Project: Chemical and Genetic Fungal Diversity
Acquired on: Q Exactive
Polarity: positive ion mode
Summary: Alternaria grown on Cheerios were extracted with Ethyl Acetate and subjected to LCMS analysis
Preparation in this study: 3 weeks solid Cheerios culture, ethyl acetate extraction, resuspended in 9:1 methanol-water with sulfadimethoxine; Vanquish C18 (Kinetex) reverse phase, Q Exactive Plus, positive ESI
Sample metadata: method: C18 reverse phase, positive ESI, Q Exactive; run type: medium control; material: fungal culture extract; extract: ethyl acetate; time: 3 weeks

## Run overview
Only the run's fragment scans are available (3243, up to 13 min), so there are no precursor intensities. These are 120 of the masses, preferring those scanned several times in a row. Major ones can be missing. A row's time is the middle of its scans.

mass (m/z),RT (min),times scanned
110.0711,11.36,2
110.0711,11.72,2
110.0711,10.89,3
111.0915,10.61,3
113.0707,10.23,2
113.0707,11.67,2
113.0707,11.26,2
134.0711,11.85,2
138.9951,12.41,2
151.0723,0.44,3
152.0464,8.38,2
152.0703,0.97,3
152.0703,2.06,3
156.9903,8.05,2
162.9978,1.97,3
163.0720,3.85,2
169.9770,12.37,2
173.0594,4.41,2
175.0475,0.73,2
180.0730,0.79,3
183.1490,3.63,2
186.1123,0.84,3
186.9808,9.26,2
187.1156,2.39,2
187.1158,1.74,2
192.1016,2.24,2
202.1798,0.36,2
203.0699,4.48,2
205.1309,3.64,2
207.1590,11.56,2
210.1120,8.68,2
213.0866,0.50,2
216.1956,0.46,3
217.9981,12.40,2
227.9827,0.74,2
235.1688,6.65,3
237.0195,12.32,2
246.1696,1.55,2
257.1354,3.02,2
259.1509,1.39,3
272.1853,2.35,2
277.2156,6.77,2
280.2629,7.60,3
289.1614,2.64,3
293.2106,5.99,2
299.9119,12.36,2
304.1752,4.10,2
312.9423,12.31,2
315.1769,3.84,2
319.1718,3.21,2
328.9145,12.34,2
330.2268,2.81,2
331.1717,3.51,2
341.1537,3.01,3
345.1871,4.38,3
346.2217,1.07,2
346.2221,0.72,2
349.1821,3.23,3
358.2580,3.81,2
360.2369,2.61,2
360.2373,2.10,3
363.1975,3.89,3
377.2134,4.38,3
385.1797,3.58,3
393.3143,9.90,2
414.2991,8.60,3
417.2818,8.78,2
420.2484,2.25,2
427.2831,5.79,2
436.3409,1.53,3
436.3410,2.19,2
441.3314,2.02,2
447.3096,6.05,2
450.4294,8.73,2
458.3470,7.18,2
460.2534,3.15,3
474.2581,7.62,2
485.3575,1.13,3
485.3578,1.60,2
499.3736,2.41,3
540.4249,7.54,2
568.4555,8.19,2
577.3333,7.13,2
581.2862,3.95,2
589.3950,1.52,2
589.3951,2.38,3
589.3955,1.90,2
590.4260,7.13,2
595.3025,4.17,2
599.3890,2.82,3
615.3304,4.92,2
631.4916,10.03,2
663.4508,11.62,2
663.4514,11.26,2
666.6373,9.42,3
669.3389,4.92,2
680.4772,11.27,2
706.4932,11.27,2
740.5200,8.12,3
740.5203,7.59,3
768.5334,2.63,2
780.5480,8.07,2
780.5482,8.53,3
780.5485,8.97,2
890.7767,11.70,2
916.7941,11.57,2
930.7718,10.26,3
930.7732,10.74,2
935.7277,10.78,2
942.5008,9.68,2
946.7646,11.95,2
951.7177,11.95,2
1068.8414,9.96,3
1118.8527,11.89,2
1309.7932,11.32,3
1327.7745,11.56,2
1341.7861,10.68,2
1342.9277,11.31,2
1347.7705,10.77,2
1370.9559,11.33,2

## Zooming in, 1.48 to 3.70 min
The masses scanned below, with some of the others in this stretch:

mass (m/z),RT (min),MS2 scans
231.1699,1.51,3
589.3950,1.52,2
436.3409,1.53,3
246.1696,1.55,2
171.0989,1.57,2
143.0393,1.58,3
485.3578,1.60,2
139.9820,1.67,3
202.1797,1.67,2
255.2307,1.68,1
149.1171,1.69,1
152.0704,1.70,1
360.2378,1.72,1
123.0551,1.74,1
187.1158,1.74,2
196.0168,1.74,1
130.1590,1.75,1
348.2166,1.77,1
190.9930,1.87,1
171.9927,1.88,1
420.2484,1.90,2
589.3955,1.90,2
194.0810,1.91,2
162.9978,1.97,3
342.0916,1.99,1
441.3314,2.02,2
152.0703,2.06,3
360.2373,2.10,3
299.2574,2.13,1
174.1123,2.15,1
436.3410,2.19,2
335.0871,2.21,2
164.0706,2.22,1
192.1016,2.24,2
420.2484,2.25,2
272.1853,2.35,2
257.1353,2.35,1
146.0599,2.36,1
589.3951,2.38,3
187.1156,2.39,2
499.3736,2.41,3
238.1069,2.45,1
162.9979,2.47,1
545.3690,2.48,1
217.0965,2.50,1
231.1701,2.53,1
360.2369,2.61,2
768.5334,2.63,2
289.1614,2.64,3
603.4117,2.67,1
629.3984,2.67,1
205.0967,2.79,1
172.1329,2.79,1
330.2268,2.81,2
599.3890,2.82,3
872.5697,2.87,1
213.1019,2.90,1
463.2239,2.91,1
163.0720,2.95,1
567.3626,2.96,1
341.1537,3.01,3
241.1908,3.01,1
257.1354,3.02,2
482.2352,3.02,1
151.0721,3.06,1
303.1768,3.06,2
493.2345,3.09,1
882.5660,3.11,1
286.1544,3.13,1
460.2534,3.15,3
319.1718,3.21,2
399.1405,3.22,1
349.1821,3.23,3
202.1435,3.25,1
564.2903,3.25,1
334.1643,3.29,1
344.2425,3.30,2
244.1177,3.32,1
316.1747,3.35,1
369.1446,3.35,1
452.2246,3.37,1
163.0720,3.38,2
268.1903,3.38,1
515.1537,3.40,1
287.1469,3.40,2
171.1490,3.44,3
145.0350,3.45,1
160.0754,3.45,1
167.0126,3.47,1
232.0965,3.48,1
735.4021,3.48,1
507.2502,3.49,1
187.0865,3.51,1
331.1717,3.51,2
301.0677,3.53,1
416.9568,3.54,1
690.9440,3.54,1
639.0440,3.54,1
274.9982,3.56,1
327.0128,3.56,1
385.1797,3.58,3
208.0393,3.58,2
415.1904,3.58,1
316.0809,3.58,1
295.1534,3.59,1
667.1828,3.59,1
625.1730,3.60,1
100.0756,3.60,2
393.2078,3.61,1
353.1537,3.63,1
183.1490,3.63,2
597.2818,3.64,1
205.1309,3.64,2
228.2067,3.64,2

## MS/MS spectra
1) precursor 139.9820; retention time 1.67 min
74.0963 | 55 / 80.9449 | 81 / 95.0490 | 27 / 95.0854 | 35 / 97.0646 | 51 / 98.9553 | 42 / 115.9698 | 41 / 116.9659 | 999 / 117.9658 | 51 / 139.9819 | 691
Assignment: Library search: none. No formula scored well.

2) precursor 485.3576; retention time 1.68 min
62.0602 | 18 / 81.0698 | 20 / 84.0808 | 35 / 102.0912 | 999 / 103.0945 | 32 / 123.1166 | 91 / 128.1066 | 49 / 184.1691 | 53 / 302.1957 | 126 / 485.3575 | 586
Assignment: Likely CC1(C)CC(OC(=O)CCC(=O)OC2CC(C)(C)N(CCO)C(C)(C)C2)CC(C)(C)N1CCO (C26H48N2O6, [M+H]+). Class: Piperidines.
Structure candidates for C26H48N2O6 [M+H]+, most likely first: CC1(C)CC(OC(=O)CCC(=O)OC2CC(C)(C)N(CCO)C(C)(C)C2)CC(C)(C)N1CCO, p=0.72; CCON1C(C)(C)CC(OC(=O)CCC(=O)OC2CC(C)(C)N(OCC)C(C)(C)C2)CC1(C)C, p=0.04; something else, p=0.24
Peaks: m/z 102.0912 C5H12NO+; m/z 123.1166 C9H15+; m/z 128.1066 C7H14NO+; m/z 184.1691 C11H22NO+ from *C1CC(C)(C)N(CCO)C(C)(C)C1; m/z 302.1957 C15H28NO5+ from *OC(=O)CCC(=O)OC1CC(C)(C)N(CCO)C(C)(C)C1; m/z 485.3575 precursor

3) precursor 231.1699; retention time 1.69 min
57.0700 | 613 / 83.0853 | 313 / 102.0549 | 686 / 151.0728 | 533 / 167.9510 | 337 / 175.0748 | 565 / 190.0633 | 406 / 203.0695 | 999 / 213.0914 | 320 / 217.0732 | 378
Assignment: Best ion formula, uncertain: C11H23N2O3+. This scan alone may not settle the call.

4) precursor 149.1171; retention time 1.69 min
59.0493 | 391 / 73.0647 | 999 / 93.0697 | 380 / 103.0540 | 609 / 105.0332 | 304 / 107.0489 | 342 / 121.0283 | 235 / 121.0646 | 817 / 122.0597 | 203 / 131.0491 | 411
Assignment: Ion C7H17O3+, likely [M+H]+ of C7H16O3; structure open.

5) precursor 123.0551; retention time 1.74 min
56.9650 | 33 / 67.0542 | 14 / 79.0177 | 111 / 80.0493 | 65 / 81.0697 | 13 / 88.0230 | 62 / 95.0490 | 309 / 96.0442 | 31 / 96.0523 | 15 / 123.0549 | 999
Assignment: The ion is C6H7N2O+.

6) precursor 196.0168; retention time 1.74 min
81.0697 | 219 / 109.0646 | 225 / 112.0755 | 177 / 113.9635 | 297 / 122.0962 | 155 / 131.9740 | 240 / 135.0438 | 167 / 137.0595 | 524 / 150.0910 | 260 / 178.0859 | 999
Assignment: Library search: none. No formula scored well.

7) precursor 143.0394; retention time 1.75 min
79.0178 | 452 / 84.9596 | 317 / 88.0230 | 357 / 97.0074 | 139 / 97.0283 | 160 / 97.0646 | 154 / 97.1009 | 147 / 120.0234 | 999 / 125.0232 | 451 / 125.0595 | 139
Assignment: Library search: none. No formula scored well. Fragments with one fitting formula: 97.0646 C6H9O+.

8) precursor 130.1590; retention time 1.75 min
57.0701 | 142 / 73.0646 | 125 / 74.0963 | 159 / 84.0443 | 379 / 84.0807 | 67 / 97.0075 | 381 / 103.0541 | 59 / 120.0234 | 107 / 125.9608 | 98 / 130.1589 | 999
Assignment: Best ion formula, uncertain: C8H20N+.

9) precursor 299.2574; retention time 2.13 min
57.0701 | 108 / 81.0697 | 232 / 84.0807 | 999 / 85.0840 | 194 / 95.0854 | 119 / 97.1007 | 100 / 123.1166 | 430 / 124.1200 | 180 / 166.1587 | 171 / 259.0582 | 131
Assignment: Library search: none. No formula scored well. Fragments with one fitting formula: 123.1166 C9H15+, 97.1007 C7H13+, 95.0854 C7H11+, 84.0807 C5H10N+, 81.0697 C6H9+, 57.0701 C4H9+. Commonly read as 84.0807 (lysine or pipecolate immonium), though other structures fit.

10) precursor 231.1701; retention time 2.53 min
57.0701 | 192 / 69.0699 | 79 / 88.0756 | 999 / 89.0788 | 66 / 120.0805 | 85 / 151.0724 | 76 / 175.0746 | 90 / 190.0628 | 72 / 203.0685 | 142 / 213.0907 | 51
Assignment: Best ion formula, uncertain: C11H23N2O3+.
Peaks: m/z 57.0701 C4H9+ (C7H14N2O3 lost); m/z 69.0699 C5H9+ (C6H14N2O3 lost); m/z 88.0756 C4H10NO+ (C7H13NO2 lost); m/z 120.0805 C8H10N+

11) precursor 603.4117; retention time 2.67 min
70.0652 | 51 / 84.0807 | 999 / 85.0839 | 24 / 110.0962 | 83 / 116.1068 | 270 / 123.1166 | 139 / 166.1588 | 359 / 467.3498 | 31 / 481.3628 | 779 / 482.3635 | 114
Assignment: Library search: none. Tentative formulas, best first: C36H56N2NaO4+, score 0.15. Fragments with one fitting formula: 166.1588 C11H20N+, 123.1166 C9H15+, 116.1068 C6H14NO+, 110.0962 C7H12N+, 84.0807 C5H10N+, 70.0652 C4H8N+. Commonly read as 84.0807 (lysine or pipecolate immonium), though other structures fit.

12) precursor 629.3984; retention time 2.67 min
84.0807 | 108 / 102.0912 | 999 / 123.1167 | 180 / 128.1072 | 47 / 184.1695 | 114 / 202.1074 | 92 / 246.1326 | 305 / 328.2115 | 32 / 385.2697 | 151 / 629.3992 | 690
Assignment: Best ion formula, uncertain: C32H57N2O10+.
Structure candidates for C32H56N2O10 [M+H]+, most likely first: CC1(C)CC(OC(=O)CCC(=O)OCCOC(=O)CCC(=O)OC2CC(C)(C)N(CCO)C(C)(C)C2)CC(C)(C)N1CCO (in silico), p=0.14; something else, p=0.86
Peaks: m/z 84.0807 C5H10N+; m/z 102.0912 C5H12NO+; m/z 123.1167 C9H15+; m/z 128.1072 C7H14NO+; m/z 184.1695 C11H22NO+; m/z 202.1074 C9H16NO4+; m/z 246.1326 C11H20NO5+; m/z 385.2697 C20H37N2O5+; m/z 629.3992 precursor

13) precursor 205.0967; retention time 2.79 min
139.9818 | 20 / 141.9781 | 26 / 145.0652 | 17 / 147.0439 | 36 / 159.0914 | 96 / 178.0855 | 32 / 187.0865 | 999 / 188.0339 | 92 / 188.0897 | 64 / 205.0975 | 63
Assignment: Ion C11H13N2O2+, likely [M+H]+ of C11H12N2O2; structure open.
Structure candidates for C11H12N2O2 [M+H]+, most likely first: 4-(1H-benzimidazol-2-yl)butanoic acid, O=C(O)CCCc1nc2ccccc2[nH]1, p=0.21; something else, p=0.79
Peaks: m/z 159.0914 C10H11N2+ (CH2O2 lost); m/z 187.0865 C11H11N2O+ (H2O lost); m/z 205.0975 precursor

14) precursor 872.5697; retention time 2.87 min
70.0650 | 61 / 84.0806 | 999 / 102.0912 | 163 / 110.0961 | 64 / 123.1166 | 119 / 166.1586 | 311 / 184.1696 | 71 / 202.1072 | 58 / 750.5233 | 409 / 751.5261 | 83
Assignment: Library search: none. No formula scored well. Fragments with one fitting formula: 166.1586 C11H20N+, 123.1166 C9H15+, 110.0961 C7H12N+, 102.0912 C5H12NO+, 84.0806 C5H10N+, 70.0650 C4H8N+. Commonly read as 84.0806 (lysine or pipecolate immonium), though other structures fit.

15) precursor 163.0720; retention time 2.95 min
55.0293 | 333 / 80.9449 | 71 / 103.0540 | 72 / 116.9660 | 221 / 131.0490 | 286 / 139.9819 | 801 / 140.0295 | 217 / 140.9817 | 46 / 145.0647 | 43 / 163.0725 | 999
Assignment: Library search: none. No formula scored well. Fragments with one fitting formula: 55.0293 C2H3N2+.

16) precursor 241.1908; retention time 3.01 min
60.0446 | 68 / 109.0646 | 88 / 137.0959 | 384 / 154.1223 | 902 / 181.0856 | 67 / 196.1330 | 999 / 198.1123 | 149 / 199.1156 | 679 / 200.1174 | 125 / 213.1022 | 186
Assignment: Ion C13H25N2O2+, likely [M+NH4]+ of C13H21NO2; structure open.
Peaks: m/z 60.0446 C2H6NO+ (C11H19NO lost); m/z 109.0646 C7H9O+ (C6H16N2O lost); m/z 137.0959 C9H13O+ (C4H12N2O lost); m/z 154.1223 C9H16NO+ (C4H9NO lost); m/z 196.1330 C11H18NO2+ (C2H7N lost)

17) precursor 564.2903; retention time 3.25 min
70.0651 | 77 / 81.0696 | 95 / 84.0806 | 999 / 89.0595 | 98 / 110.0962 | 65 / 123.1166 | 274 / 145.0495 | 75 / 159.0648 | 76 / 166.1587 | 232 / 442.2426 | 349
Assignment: Best ion formula, uncertain: C28H42N3O9+.
Peaks: m/z 70.0651 C4H8N+; m/z 81.0696 C6H9+; m/z 84.0806 C5H10N+; m/z 89.0595 C4H9O2+; m/z 110.0962 C7H12N+; m/z 123.1166 C9H15+; m/z 145.0495 C6H9O4+; m/z 159.0648 C7H11O4+; m/z 166.1587 C11H20N+; m/z 442.2426 C22H36NO8+ (C6H6N2O lost)

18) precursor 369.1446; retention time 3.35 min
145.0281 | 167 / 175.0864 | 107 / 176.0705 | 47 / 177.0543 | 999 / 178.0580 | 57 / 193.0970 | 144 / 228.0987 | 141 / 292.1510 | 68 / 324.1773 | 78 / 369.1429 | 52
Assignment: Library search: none. Tentative formulas, best first: C20H21N2O5+, score 0.27.

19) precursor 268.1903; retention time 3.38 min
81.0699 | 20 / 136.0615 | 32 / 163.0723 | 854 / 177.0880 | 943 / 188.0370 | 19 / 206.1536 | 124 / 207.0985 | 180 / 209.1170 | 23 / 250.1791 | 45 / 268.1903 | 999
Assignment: The ion is C15H26NO3+. This scan alone may not settle the call. Much of the strong signal is not assigned to this ion.

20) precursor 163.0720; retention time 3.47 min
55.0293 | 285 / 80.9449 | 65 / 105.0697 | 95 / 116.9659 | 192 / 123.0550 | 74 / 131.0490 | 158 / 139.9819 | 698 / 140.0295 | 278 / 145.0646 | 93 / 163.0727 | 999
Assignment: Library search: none. No formula scored well. Fragments with one fitting formula: 123.0550 C6H7N2O+, 55.0293 C2H3N2+.

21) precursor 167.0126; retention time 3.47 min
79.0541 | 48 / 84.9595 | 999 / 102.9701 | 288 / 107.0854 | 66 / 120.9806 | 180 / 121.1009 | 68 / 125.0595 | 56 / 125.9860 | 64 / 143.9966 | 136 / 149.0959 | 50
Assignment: Likely inorganic or metal-containing ion.

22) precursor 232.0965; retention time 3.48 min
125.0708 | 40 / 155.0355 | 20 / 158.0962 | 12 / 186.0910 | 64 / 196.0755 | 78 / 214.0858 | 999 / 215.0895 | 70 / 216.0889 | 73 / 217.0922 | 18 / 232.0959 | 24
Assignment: Ion C13H14NO3+, likely [M+H]+ of C13H13NO3; structure open.
Peaks: m/z 186.0910 C12H12NO+ (CH2O2 lost); m/z 196.0755 C13H10NO+ (2 H2O lost); m/z 214.0858 C13H12NO2+ (H2O lost); m/z 232.0959 precursor

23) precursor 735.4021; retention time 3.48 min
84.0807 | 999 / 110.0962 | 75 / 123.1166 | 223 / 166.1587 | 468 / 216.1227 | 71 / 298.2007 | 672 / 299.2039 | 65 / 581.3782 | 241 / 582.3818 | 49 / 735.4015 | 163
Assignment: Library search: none. No formula scored well. Fragments with one fitting formula: 166.1587 C11H20N+, 123.1166 C9H15+, 110.0962 C7H12N+, 84.0807 C5H10N+. Commonly read as 84.0807 (lysine or pipecolate immonium), though other structures fit.

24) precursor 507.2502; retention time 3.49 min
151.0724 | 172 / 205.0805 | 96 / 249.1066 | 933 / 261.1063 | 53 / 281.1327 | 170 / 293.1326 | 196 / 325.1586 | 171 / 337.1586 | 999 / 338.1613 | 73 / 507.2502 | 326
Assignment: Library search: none. No formula scored well.

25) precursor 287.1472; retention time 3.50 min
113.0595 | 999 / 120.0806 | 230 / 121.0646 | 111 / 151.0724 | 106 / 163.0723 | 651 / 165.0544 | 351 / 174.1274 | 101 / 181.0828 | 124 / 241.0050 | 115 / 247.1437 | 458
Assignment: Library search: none. No formula scored well. Fragments with one fitting formula: 121.0646 C8H9O+, 120.0806 C8H10N+, 113.0595 C6H9O2+. Commonly read as 120.0806 (phenylalanine immonium), though other structures fit.

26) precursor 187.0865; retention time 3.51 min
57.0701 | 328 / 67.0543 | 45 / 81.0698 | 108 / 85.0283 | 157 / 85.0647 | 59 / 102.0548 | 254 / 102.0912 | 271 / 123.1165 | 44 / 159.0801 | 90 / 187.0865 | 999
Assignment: Best ion formula, uncertain: C11H11N2O+. Possibly formed in the source.

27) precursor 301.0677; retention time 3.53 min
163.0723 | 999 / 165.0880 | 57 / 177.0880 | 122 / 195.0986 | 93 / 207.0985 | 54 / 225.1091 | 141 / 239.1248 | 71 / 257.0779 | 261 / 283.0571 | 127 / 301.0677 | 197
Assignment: Ion C14H14NaO6+, likely [M+Na]+ of C14H14O6; structure open.

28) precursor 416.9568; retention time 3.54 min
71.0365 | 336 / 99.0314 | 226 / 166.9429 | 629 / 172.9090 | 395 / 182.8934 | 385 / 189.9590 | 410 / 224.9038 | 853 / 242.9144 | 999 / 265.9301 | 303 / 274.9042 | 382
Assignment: Likely inorganic or metal-containing ion.

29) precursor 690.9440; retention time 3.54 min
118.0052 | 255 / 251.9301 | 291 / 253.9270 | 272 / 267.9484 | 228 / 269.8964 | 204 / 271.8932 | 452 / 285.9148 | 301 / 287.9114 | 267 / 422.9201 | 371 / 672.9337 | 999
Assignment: Likely inorganic or metal-containing ion.

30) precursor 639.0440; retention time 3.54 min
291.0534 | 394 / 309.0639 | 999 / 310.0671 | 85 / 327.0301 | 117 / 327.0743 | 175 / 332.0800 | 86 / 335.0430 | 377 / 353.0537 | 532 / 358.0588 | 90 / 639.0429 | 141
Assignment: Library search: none. Tentative formulas, best first: C17H25N2O20P2+, score 0.23.

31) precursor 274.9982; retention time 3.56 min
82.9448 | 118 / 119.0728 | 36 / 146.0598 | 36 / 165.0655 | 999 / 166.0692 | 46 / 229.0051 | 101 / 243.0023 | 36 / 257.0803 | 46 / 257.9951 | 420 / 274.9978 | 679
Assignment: Reads as calcium adduct ion (CaC7H10N3O4Cl+).

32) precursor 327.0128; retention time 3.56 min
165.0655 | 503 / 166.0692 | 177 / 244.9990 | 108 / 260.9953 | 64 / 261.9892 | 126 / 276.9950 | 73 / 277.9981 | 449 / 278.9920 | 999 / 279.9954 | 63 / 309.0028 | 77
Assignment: Likely metal adduct ion.

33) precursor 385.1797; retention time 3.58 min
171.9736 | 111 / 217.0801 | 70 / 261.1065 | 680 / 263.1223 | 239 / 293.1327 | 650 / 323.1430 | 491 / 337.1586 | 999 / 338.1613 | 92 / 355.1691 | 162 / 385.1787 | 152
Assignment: [M+Na]+ of C13H26N6O6; best candidate, uncertain: COCN(CO)c1nc(N(CO)COC)nc(N(COC)COC)n1.
Structure candidates for C13H26N6O6 [M+Na]+, most likely first: COCN(CO)c1nc(N(CO)COC)nc(N(COC)COC)n1, p=0.51; COCN(COC)c1nc(N(CO)CO)nc(N(COC)COC)n1, p=0.10; something else, p=0.39
Peaks: m/z 261.1065 C8H15N5O5+•; m/z 263.1223 C9H16N6NaO2+ (C4H10O4 lost); m/z 293.1327 C10H18N6NaO3+ (C3H8O3 lost); m/z 323.1430 C11H20N6NaO4+ (C2H6O2 lost); m/z 337.1586 C12H22N6NaO4+ (CH4O2 lost); m/z 355.1691 C12H24N6NaO5+ (CH2O lost); m/z 385.1787 precursor

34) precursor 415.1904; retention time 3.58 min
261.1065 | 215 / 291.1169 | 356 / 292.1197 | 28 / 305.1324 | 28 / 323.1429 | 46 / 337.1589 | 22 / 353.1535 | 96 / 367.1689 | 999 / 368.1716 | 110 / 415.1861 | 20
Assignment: Tentatively COCOCN(CO)c1nc(N(CO)COC)nc(N(COC)COC)n1 or a related isomer (C14H28N6O7, [M+Na]+). Another ion of the same compound would help confirm this.
Peaks: m/z 261.1065 C8H15N5O5+•; m/z 291.1169 C9H17N5O6+•; m/z 323.1429 C11H20N6NaO4+ (C3H8O3 lost); m/z 353.1535 C12H22N6NaO5+ (C2H6O2 lost); m/z 367.1689 C13H24N6NaO5+ (CH4O2 lost); m/z 415.1861 precursor

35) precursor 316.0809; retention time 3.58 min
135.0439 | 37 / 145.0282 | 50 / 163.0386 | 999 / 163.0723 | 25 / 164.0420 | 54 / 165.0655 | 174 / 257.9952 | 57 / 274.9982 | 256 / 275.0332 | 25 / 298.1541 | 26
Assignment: The ion is C16H14NO6+.
Peaks: m/z 145.0282 C9H5O2+ (C7H9NO4 lost); m/z 163.0386 C9H7O3+ (C7H7NO3 lost)

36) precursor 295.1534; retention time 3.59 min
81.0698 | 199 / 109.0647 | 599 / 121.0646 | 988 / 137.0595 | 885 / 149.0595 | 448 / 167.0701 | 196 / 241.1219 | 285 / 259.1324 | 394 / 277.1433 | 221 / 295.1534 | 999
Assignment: Ion C16H23O5+, likely [M+H]+ of C16H22O5; structure open.
Peaks: m/z 81.0698 C6H9+; m/z 109.0647 C7H9O+ (C9H14O4 lost); m/z 121.0646 C8H9O+ (C8H14O4 lost); m/z 137.0595 C8H9O2+ (C8H14O3 lost); m/z 149.0595 C9H9O2+ (C7H14O3 lost); m/z 167.0701 C9H11O3+ (C7H12O2 lost); m/z 241.1219 C16H17O2+ (3 H2O lost); m/z 259.1324 C16H19O3+ (2 H2O lost); m/z 277.1433 C16H21O4+ (H2O lost); m/z 295.1534 precursor

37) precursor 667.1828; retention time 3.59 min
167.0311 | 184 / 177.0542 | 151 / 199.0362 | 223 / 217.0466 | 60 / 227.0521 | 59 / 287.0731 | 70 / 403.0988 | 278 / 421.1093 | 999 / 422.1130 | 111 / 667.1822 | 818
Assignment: Tentatively COc1cc(C=CC(=O)OC2C(O)C(CO)OC2(COC(C)=O)OC2OC(COC(C)=O)C(O)C(O)C2OC(C)=O)ccc1O or a related isomer (C28H36O17, [M+Na]+). Class: Carboxylic acids and derivatives.
Peaks: m/z 167.0311 C6H8NaO4+; m/z 177.0542 C10H9O3+; m/z 199.0362 C10H8NaO3+; m/z 217.0466 C10H10NaO4+; m/z 227.0521 C8H12NaO6+; m/z 287.0731 C10H16NaO8+; m/z 403.0988 C18H20NaO9+; m/z 421.1093 C18H22NaO10+; m/z 667.1822 precursor

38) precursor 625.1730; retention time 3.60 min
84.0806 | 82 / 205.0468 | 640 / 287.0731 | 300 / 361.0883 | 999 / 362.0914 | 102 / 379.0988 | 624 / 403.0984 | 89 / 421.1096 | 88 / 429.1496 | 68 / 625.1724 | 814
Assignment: Ion C26H34NaO16+, likely [M+Na]+ of C26H34O16; structure open. Class: Cinnamic acids and derivatives.
Peaks: m/z 205.0468 C9H10NaO4+; m/z 287.0731 C10H16NaO8+; m/z 361.0883 C16H18NaO8+; m/z 379.0988 C16H20NaO9+; m/z 403.0984 C18H20NaO9+; m/z 421.1096 C18H22NaO10+; m/z 625.1724 precursor

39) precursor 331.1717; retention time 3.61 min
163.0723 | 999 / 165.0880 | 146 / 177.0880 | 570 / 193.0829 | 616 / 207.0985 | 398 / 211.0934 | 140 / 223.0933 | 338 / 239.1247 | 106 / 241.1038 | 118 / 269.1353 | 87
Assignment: Best ion formula, uncertain: C12H23N6O5+. This scan alone may not settle the call.
Structure candidates, most likely first: COCN(COC)c1nc(NC=O)nc(N(COC)COC)n1 as [M+H]+, p=0.06; COCN(CO)c1nc(N(CO)COC)nc(N(CO)COC)n1 as [M+H-H2O]+, p=0.04; COCN(CO)c1nc(N(CO)CO)nc(N(COC)COC)n1 as [M+H-H2O]+, p=0.03; something else, p=0.87
Peaks: m/z 163.0723 C6H7N6+; m/z 165.0880 C6H9N6+ (C6H14O5 lost); m/z 177.0880 C7H9N6+; m/z 211.0934 C7H11N6O2+ (C5H12O3 lost); m/z 239.1247 C9H15N6O2+ (C3H8O3 lost); m/z 241.1038 C8H13N6O3+ (C4H10O2 lost); m/z 269.1353 C10H17N6O3+ (C2H6O2 lost)

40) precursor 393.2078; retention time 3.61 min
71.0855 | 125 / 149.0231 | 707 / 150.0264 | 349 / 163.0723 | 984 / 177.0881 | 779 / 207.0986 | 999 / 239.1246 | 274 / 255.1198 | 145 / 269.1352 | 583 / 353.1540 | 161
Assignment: Elutes with scan 34, and together they fit one molecule, C14H28N6O7, as [M+Na]+ there and [M+H]+ here. Tentatively COCOCN(CO)c1nc(N(CO)COC)nc(N(COC)COC)n1 or a related isomer (C14H28N6O7, [M+H]+).
Structure candidates for C14H28N6O7 [M+H]+, most likely first: COCOCN(CO)c1nc(N(CO)COC)nc(N(COC)COC)n1, p=0.33; something else, p=0.67
Peaks: m/z 71.0855 C5H11+; m/z 149.0231 C8H5O3+; m/z 163.0723 C6H7N6+; m/z 177.0881 C7H9N6+; m/z 207.0986 C8H11N6O+

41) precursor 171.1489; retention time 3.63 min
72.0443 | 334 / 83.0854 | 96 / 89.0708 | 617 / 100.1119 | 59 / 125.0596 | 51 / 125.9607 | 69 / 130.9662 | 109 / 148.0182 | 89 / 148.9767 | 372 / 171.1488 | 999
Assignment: [M+H]+ of C9H18N2O; best candidate, uncertain: 3-Cyclohexyl-1,1-dimethylurea, CN(C)C(=O)NC1CCCCC1.
Structure candidates for C9H18N2O [M+H]+, most likely first: 3-Cyclohexyl-1,1-dimethylurea, CN(C)C(=O)NC1CCCCC1, p=0.57; something else, p=0.43
Peaks: m/z 72.0443 C3H6NO+ (C6H13N lost); m/z 83.0854 C6H11+ (C3H8N2O lost); m/z 89.0708 C3H9N2O+ (C6H10 lost); m/z 100.1119 C6H14N+ (C3H5NO lost); m/z 171.1488 precursor

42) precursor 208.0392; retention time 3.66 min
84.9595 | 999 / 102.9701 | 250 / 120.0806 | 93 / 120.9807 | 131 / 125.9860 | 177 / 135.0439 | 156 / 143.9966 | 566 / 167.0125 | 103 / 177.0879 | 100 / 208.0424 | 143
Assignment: Reads as calcium adduct ion (CaC7H10N3O2+).

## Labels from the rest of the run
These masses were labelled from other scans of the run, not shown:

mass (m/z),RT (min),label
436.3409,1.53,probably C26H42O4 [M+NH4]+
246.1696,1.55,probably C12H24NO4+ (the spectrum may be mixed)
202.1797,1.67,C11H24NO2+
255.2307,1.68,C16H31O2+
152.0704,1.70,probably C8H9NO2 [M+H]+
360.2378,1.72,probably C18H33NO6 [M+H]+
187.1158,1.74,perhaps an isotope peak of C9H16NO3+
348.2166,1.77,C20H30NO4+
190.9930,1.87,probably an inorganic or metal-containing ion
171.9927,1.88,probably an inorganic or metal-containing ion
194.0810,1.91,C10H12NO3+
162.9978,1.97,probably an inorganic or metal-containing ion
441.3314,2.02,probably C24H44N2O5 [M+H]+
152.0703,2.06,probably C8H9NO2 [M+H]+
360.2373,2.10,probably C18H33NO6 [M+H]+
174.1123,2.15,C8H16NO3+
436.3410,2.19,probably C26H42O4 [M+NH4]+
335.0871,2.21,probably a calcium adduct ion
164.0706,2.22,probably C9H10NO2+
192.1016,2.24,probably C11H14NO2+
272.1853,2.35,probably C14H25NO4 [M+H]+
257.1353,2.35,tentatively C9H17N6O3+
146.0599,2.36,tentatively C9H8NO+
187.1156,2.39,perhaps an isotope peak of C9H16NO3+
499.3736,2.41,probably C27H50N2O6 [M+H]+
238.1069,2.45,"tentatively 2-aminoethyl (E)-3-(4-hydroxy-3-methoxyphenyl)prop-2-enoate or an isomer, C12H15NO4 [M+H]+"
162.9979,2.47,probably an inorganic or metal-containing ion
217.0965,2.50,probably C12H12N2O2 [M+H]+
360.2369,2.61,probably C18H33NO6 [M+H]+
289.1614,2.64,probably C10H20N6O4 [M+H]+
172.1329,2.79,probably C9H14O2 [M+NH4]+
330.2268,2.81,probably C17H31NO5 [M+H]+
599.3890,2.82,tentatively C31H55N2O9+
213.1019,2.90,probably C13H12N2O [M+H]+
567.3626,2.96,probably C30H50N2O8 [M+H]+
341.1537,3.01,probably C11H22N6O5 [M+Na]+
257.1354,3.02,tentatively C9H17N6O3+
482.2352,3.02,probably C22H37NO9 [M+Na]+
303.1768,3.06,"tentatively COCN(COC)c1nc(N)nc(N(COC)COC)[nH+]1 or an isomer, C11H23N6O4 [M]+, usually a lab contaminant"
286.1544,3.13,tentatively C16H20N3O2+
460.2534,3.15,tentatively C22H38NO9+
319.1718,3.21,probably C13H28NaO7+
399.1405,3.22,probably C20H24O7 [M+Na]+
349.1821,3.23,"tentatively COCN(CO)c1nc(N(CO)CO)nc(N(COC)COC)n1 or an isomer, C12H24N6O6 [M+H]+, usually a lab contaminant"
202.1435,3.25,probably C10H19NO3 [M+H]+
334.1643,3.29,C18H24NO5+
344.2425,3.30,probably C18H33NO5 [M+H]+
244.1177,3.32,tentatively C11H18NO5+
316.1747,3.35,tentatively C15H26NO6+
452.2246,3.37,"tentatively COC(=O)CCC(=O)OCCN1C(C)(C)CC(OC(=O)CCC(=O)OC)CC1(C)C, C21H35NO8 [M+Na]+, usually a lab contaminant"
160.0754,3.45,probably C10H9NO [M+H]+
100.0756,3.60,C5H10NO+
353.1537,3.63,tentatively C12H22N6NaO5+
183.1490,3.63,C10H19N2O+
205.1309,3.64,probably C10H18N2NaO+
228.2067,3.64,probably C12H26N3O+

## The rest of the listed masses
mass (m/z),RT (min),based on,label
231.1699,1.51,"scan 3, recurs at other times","tentatively C11H23N2O3+ (perhaps background, or a peak's tail)"
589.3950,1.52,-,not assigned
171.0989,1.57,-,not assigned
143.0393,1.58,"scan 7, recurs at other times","not assigned (perhaps background, or a peak's tail)"
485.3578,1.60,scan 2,"likely CC1(C)CC(OC(=O)CCC(=O)OC2CC(C)(C)N(CCO)C(C)(C)C2)CC(C)(C)N1CCO, C26H48N2O6 [M+H]+, usually a lab contaminant"
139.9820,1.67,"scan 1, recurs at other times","not assigned (perhaps background, or a peak's tail)"
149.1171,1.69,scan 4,probably C7H16O3 [M+H]+
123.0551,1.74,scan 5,probably C6H7N2O+
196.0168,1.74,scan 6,not assigned
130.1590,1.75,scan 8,tentatively C8H20N+
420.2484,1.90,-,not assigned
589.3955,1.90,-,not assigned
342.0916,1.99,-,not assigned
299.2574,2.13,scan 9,not assigned
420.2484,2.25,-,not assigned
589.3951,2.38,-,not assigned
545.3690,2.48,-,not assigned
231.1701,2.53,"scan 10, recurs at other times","tentatively C11H23N2O3+ (perhaps background, or a peak's tail)"
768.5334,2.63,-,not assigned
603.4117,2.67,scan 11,not assigned
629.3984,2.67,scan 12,tentatively C32H57N2O10+
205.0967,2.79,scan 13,probably C11H12N2O2 [M+H]+
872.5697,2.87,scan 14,not assigned
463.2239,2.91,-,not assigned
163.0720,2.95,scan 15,not assigned
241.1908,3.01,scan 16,probably C13H21NO2 [M+NH4]+
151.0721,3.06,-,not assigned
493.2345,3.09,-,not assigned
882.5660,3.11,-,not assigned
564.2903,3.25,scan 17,tentatively C28H42N3O9+
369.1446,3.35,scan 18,not assigned
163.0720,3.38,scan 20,not assigned
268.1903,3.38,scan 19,probably C15H26NO3+ (the spectrum may be mixed)
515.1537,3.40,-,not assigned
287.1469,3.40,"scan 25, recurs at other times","not assigned (perhaps background, or a peak's tail)"
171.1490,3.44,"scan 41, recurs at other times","tentatively 3-Cyclohexyl-1,1-dimethylurea, C9H18N2O [M+H]+ (perhaps background, or a peak's tail)"
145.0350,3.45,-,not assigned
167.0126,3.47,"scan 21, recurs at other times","probably an inorganic or metal-containing ion (perhaps background, or a peak's tail)"
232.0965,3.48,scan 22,probably C13H13NO3 [M+H]+
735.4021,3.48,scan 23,not assigned
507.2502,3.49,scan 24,not assigned
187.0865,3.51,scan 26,tentatively C11H11N2O+
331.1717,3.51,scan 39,tentatively C12H23N6O5+
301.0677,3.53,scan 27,probably C14H14O6 [M+Na]+
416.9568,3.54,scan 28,probably an inorganic or metal-containing ion
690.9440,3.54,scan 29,probably an inorganic or metal-containing ion
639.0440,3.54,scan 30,not assigned
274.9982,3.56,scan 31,probably a calcium adduct ion
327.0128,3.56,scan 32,probably a metal adduct ion
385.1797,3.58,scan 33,"tentatively COCN(CO)c1nc(N(CO)COC)nc(N(COC)COC)n1, C13H26N6O6 [M+Na]+, usually a lab contaminant"
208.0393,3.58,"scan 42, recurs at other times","probably a calcium adduct ion (perhaps background, or a peak's tail)"
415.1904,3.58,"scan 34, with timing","probably [M+Na]+ of the molecule that gives 393.2078 (tentatively COCOCN(CO)c1nc(N(CO)COC)nc(N(COC)COC)n1 or an isomer), usually a lab contaminant"
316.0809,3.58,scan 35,C16H14NO6+
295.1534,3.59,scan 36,probably C16H22O5 [M+H]+
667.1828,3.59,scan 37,"tentatively COc1cc(C=CC(=O)OC2C(O)C(CO)OC2(COC(C)=O)OC2OC(COC(C)=O)C(O)C(O)C2OC(C)=O)ccc1O or an isomer, C28H36O17 [M+Na]+"
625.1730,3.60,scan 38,probably C26H34O16 [M+Na]+
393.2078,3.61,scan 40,"tentatively COCOCN(CO)c1nc(N(CO)COC)nc(N(COC)COC)n1 or an isomer, C14H28N6O7 [M+H]+, usually a lab contaminant"
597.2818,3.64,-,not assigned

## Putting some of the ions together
- At 3.61 min, 2 masses probably come from one molecule, tentatively COCOCN(CO)c1nc(N(CO)COC)nc(N(COC)COC)n1 or an isomer (C14H28N6O7), usually a lab contaminant: 393.2078 [M+H]+ and 415.1904 [M+Na]+.